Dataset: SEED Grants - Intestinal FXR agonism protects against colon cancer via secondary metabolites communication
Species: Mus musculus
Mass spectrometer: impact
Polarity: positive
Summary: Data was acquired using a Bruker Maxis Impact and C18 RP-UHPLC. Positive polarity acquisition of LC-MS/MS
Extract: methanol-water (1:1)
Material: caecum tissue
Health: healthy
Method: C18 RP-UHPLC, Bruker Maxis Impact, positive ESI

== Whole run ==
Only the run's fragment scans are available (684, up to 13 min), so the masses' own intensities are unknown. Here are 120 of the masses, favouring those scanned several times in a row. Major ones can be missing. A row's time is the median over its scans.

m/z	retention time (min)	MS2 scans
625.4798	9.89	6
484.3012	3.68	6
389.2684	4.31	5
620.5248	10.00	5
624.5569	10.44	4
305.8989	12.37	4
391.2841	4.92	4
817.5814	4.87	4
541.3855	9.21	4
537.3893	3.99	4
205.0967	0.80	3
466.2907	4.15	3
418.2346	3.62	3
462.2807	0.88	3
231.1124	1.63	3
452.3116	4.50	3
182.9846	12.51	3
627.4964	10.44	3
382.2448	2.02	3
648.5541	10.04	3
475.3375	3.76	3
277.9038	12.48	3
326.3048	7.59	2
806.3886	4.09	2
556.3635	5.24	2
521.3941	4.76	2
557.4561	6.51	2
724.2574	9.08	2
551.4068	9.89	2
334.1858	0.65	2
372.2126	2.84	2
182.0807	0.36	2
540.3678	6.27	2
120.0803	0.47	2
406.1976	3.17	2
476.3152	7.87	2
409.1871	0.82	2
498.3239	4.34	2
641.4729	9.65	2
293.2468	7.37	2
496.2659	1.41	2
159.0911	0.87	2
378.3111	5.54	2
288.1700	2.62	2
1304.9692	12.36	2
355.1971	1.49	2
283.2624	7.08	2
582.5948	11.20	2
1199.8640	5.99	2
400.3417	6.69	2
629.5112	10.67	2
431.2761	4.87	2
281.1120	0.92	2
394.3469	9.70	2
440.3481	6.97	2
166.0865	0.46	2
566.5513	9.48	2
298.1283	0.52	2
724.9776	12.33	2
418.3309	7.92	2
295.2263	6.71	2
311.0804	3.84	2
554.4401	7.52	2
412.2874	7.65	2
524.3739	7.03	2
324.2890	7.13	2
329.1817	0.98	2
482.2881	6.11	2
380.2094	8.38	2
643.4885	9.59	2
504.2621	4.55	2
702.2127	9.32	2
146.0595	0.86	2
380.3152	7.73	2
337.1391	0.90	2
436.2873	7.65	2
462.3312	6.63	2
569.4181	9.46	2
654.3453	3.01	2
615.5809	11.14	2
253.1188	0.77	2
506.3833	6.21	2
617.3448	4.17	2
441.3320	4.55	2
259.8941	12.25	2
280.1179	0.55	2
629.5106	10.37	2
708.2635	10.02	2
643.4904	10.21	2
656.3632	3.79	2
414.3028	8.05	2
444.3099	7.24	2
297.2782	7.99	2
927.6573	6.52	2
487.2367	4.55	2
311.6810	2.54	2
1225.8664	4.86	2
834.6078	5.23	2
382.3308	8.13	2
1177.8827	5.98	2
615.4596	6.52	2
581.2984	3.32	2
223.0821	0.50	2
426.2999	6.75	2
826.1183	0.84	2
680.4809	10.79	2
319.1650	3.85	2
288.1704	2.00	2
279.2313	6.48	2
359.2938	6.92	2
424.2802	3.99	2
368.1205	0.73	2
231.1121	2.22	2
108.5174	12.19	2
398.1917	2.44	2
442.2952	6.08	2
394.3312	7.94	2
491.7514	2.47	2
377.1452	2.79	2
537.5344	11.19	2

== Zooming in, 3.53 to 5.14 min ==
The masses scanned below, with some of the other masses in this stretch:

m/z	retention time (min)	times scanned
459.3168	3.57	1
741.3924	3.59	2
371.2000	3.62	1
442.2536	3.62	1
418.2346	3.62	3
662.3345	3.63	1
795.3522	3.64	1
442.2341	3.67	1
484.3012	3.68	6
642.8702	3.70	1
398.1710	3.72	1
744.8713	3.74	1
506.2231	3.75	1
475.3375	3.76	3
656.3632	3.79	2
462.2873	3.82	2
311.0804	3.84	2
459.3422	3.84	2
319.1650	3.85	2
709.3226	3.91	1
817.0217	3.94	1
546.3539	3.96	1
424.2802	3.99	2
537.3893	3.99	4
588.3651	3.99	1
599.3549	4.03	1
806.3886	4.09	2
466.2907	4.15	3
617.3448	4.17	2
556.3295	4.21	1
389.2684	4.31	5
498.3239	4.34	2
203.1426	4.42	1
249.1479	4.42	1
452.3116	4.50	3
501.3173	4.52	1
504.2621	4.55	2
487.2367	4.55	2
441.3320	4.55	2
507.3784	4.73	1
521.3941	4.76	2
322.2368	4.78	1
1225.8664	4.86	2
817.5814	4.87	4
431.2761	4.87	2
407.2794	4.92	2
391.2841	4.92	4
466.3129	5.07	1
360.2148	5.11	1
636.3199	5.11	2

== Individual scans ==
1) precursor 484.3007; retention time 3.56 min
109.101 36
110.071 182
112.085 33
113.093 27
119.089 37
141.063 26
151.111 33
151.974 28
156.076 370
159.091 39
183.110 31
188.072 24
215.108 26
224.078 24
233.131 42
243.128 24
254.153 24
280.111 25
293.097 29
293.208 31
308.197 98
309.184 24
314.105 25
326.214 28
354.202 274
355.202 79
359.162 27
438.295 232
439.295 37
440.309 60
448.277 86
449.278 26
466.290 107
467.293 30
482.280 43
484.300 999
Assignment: Losses from the precursor: H2O to 466.290, CO2 to 440.309, CH2O2 to 438.295. Tentative formulas, best first: C24H42N3O7+, score 0.69. Top candidate: [M+H]+ of C24H41N3O7. Under C24H42N3O7+: fragment formulas: 466.290 C24H40N3O6+, 440.309 C23H42N3O5+, 438.295 C23H40N3O5+, 354.202 C17H28N3O5+, 309.184 C21H25O2+, 254.153 C17H20NO+, 233.131 C18H17+, 159.091 C10H11N2+, 156.076 C6H10N3O2+, 151.111 C10H15O+, 110.071 C5H8N3+, 109.101 C8H13+.

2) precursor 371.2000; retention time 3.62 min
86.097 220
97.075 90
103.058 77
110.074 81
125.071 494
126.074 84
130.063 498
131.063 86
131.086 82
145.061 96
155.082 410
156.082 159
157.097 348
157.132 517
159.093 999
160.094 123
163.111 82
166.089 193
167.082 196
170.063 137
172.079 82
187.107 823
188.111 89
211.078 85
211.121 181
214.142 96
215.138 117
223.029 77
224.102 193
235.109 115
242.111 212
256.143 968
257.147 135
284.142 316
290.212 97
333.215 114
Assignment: By mass alone: 163.111 C11H15O+, 157.097 C7H13N2O2+, 86.097 C5H12N+. Possible markers: 86.097 (leucine or isoleucine immonium).

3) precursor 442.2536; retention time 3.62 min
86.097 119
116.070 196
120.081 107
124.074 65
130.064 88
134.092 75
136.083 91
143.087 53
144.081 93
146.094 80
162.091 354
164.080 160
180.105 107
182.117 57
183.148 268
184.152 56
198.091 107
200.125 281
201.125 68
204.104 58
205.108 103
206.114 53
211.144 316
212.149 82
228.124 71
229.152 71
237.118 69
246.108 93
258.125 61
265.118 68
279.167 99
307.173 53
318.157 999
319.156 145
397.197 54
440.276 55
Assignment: Ion formula probably C21H36N3O7+. A better scan would help confirm this.

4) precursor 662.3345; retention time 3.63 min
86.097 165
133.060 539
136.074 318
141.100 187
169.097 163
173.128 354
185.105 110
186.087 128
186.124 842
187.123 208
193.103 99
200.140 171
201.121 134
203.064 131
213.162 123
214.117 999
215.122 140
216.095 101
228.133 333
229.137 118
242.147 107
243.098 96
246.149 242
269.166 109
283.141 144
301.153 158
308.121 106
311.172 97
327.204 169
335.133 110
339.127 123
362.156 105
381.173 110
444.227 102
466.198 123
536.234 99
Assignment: By mass alone: 173.128 C8H17N2O2+, 169.097 C8H13N2O2+, 86.097 C5H12N+. Possible markers: 86.097 (leucine or isoleucine immonium).

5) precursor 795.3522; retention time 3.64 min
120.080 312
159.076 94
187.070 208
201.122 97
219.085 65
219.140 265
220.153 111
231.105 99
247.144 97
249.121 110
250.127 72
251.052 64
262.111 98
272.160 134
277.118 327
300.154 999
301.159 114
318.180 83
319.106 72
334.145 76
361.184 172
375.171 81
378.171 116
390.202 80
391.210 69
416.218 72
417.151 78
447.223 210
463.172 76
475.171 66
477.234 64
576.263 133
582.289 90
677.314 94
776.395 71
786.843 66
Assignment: By mass alone: 159.076 C6H11N2O3+, 120.080 C8H10N+. Possible markers: 120.080 (phenylalanine immonium).

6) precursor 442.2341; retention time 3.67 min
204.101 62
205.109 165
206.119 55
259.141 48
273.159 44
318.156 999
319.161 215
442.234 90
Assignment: Ion formula probably C24H32N3O5+. A better scan would help confirm this. (p = 0.74).
Peak assignments:
  204.101 = C12H14NO2+
  205.109 = C12H15NO2+•
  273.159 = C16H21N2O2+ loss of C8H11NO3
  318.156 = C17H22N2O4+•
  442.234 = C24H32N3O5+ (precursor)

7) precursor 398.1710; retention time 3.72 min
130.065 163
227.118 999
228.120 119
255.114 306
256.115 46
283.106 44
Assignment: C21H24N3O5+; most likely C21H23N3O5 as [M+H]+. No structure assigned. (p = 0.87). Class: Carboxylic acids and derivatives. A better scan would help confirm this.
Peak assignments:
  130.065 = C9H8N+
  227.118 = C14H15N2O+ loss of C7H9NO4
  283.106 = C16H15N2O3+ loss of C5H9NO2

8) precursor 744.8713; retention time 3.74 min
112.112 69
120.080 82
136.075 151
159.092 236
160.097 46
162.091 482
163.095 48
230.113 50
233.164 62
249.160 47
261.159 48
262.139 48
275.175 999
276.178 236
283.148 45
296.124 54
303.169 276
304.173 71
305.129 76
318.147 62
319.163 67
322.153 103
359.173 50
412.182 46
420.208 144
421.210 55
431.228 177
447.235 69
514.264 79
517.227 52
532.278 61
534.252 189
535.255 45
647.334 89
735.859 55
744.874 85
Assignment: By mass alone: 159.092 C10H11N2+, 136.075 C8H10NO+, 120.080 C8H10N+, 112.112 C7H14N+. Possible markers: 159.092 (tryptophan immonium), 136.075 (tyrosine immonium).

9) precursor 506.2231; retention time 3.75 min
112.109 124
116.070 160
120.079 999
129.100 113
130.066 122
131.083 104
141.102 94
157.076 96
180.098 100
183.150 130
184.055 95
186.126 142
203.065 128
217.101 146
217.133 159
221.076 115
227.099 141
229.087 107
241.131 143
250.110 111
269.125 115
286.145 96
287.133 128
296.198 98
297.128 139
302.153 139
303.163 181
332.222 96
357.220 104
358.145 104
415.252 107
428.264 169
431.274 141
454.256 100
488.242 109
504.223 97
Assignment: By mass alone: 157.076 C10H9N2+, 141.102 C7H13N2O+, 116.070 C5H10NO2+.

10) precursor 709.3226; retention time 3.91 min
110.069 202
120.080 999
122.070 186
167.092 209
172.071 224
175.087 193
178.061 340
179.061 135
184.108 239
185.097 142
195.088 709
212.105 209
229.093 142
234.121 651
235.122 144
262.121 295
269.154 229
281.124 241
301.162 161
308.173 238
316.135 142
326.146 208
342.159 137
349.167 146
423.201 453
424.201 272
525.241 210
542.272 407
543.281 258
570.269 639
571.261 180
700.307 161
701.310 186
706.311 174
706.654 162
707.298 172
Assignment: By mass alone: 172.071 C6H10N3O3+, 120.080 C8H10N+. Possible markers: 120.080 (phenylalanine immonium).

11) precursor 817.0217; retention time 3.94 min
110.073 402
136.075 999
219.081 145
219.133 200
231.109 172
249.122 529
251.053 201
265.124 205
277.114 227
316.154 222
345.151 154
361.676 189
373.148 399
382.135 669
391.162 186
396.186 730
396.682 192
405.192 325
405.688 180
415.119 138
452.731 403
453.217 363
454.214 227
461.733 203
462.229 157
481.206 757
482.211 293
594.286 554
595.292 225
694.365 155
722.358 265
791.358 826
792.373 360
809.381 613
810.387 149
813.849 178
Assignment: By mass alone: 136.075 C8H10NO+. Possible markers: 136.075 (tyrosine immonium).

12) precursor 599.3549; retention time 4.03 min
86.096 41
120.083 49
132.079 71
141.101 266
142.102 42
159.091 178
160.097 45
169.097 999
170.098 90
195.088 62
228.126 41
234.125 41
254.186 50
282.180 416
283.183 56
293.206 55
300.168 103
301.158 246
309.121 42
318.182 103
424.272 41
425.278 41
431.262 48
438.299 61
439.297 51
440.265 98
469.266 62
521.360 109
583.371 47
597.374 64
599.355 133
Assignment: C31H47N6O6+; most likely C31H46N6O6 as [M+H]+. No structure assigned. (p = 0.95). Class: Polypeptides.
Peak assignments:
  86.096 = C5H12N+
  141.101 = C7H13N2O+
  159.091 = C10H11N2+
  160.097 = C7H14NO3+
  169.097 = C8H13N2O2+
  254.186 = C13H24N3O2+
  282.180 = C14H24N3O3+
  301.158 = C22H21O+
  424.272 = C29H34N3+
  425.278 = C26H37N2O3+ loss of C5H10N4O3
  438.299 = C28H40NO3+ loss of C3H7N5O3
  440.265 = C24H34N5O3+ loss of C7H13NO3
  521.360 = C30H45N6O2+ loss of CH2O4
  599.355 = C31H47N6O6+ (precursor)

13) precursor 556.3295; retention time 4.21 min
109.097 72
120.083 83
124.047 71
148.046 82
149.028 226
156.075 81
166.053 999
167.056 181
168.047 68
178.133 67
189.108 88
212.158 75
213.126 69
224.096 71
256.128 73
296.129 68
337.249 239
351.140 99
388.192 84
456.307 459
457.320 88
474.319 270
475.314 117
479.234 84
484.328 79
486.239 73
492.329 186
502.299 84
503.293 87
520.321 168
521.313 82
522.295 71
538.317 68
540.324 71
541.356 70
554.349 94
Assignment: Ion formula C29H50NO7S+; adduct and structure open. (p = 0.96). Class: Steroids and steroid derivatives.
Peak assignments:
  120.083 = C5H14NS+
  166.053 = C5H12NO3S+
  168.047 = C8H10NOS+
  213.126 = C15H17O+
  474.319 = C28H44NO5+
  492.329 = C28H46NO6+ loss of CH4OS
  538.317 = C29H48NO6S+ loss of H2O

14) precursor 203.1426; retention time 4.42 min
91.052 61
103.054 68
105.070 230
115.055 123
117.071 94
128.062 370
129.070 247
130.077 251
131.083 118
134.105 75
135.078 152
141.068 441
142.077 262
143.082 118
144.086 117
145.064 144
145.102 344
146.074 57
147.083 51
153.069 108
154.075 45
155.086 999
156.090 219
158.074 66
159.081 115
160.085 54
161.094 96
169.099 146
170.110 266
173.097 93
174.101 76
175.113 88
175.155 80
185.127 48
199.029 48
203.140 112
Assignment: Ion formula C14H19O+; adduct and structure open. May be an in-source fragment. (p = 0.97).
Peak assignments:
  103.054 = C8H7+ loss of C6H12O
  105.070 = C8H9+ loss of C6H10O
  128.062 = C10H8+•
  129.070 = C10H9+ loss of C4H10O
  130.077 = C10H10+•
  142.077 = C11H10+•
  145.064 = C10H9O+ loss of C4H10
  155.086 = C12H11+
  203.140 = C14H19O+ (precursor)

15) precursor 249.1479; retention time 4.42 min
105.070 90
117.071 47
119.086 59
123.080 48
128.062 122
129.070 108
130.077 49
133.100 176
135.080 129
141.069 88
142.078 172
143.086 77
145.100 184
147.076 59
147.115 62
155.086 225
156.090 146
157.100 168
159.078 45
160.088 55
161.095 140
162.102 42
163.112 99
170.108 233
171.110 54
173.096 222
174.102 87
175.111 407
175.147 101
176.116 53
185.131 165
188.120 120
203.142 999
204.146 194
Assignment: C15H21O3+; most likely C15H20O3 as [M+H]+. No structure assigned. (p = 0.91).
Peak assignments:
  105.070 = C8H9+ loss of C7H12O3
  119.086 = C9H11+ loss of C6H10O3
  123.080 = C8H11O+ loss of C7H10O2
  128.062 = C10H8+•
  129.070 = C10H9+ loss of C5H12O3
  135.080 = C9H11O+ loss of C6H10O2
  145.100 = C11H13+ loss of C4H8O3
  155.086 = C12H11+
  157.100 = C12H13+ loss of C3H8O3
  161.095 = C11H13O+ loss of C4H8O2
  163.112 = C11H15O+ loss of C4H6O2
  170.108 = C13H14+•
  173.096 = C12H13O+ loss of C3H8O2
  175.111 = C12H15O+ loss of C3H6O2
  175.147 = C13H19+ loss of C2H2O3
  185.131 = C14H17+ loss of CH2O2 + H2O
  203.142 = C14H19O+ loss of CH2O2

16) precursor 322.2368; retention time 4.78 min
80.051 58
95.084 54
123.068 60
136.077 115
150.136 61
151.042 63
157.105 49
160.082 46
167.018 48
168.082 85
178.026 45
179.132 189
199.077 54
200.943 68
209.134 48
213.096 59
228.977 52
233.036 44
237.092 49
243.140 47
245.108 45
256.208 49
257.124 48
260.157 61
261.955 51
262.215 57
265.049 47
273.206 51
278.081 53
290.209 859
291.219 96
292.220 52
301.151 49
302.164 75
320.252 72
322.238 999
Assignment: C19H32NO3+; most likely C19H31NO3 as [M+H]+. No structure assigned. (p = 0.80).
Peak assignments:
  262.215 = C17H28NO+ loss of C2H4O2
  290.209 = C18H28NO2+ loss of CH4O
  291.219 = C18H29NO2+•
  322.238 = C19H32NO3+ (precursor)

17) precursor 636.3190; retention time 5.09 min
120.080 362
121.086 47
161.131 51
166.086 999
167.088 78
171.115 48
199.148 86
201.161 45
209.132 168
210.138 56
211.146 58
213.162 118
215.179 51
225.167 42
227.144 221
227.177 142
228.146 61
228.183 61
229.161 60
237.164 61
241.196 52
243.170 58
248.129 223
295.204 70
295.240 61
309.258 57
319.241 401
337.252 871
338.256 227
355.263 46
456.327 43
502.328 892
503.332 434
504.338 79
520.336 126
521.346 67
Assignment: C33H50NO9S+; most likely C33H49NO9S as [M+H]+. No structure assigned. (p = 0.97). Class: Steroids and steroid derivatives.
Peak assignments:
  120.080 = C8H10N+
  161.131 = C12H17+
  166.086 = C9H12NO2+
  199.148 = C15H19+
  209.132 = C16H17+
  211.146 = C16H19+
  213.162 = C16H21+
  215.179 = C16H23+
  225.167 = C14H25S+
  229.161 = C13H25OS+
  295.204 = C21H27O+
  295.240 = C22H31+
  319.241 = C24H31+
  337.252 = C24H33O+
  355.263 = C24H35O2+
  456.327 = C29H46NOS+ loss of C4H4O8
  502.328 = C30H46O6+•
  520.336 = C30H48O7+•
  521.346 = C30H49O7+ loss of C3HNO2S
Ranked candidates for C33H49NO9S [M+H]+:
  CC(CCC(=O)NC(Cc1ccccc1)C(=O)O)C1CCC2C3C(O)CC4CC(OS(=O)(=O)O)CCC4(C)C3CC(O)C12C (in silico), p=16%
  CC(CCC(=O)NC(Cc1ccccc1)C(=O)O)C1CCC2C3C(O)CC4CC(O)CCC4(C)C3CC(OS(=O)(=O)O)C12C (in silico), p=6%
  none of these, p=78%

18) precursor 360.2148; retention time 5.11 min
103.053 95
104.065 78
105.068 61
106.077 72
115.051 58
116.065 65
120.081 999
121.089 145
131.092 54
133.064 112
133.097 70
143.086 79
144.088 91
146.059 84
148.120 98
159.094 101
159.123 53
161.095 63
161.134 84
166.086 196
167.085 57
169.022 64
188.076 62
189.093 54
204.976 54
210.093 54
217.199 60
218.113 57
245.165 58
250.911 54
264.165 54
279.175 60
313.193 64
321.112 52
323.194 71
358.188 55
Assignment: Ion formula probably C21H30NO4+. A better scan would help confirm this. (p = 0.84).
Peak assignments:
  103.053 = C8H7+
  120.081 = C8H10N+
  121.089 = C8H11N+•
  133.064 = C9H9O+
  146.059 = C9H8NO+
  161.095 = C11H13O+ loss of C10H17NO3
  166.086 = C9H12NO2+ loss of C12H18O2
  167.085 = C13H11+ loss of C8H19NO4

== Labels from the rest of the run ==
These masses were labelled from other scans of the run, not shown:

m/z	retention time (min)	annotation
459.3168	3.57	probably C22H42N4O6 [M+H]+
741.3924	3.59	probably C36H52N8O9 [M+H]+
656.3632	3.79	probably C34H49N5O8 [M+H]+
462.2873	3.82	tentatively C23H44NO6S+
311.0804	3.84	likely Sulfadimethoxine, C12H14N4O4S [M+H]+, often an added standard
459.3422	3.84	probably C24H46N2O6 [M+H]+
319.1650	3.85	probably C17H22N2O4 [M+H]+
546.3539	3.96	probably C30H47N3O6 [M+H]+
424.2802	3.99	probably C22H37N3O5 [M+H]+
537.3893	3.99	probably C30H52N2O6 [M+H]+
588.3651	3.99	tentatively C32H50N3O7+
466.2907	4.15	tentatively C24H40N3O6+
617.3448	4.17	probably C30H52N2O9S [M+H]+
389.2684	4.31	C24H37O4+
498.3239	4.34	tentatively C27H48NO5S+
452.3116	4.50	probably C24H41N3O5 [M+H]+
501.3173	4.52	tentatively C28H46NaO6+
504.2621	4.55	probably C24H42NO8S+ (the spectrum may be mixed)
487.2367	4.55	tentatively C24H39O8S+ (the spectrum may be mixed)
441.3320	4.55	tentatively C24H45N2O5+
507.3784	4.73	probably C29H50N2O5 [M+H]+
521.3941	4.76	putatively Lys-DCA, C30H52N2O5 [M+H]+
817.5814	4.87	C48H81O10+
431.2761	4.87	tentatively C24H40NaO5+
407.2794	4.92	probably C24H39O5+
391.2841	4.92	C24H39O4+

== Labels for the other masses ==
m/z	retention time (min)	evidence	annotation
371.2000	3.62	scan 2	not assigned
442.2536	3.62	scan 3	tentatively C21H36N3O7+
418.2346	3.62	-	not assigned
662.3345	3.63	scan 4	not assigned
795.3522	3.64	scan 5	not assigned
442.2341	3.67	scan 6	tentatively C24H32N3O5+
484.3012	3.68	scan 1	not assigned
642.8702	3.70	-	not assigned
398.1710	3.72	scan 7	probably C21H23N3O5 [M+H]+
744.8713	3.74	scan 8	not assigned
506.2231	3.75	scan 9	not assigned
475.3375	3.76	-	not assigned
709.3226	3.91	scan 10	not assigned
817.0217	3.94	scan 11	not assigned
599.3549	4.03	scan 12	probably C31H46N6O6 [M+H]+
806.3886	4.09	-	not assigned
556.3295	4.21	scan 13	C29H50NO7S+
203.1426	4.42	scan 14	probably C14H19O+
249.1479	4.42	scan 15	probably C15H20O3 [M+H]+
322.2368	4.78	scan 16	probably C19H31NO3 [M+H]+
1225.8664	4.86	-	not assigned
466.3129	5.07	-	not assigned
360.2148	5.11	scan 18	tentatively C21H30NO4+
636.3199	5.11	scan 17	probably C33H49NO9S [M+H]+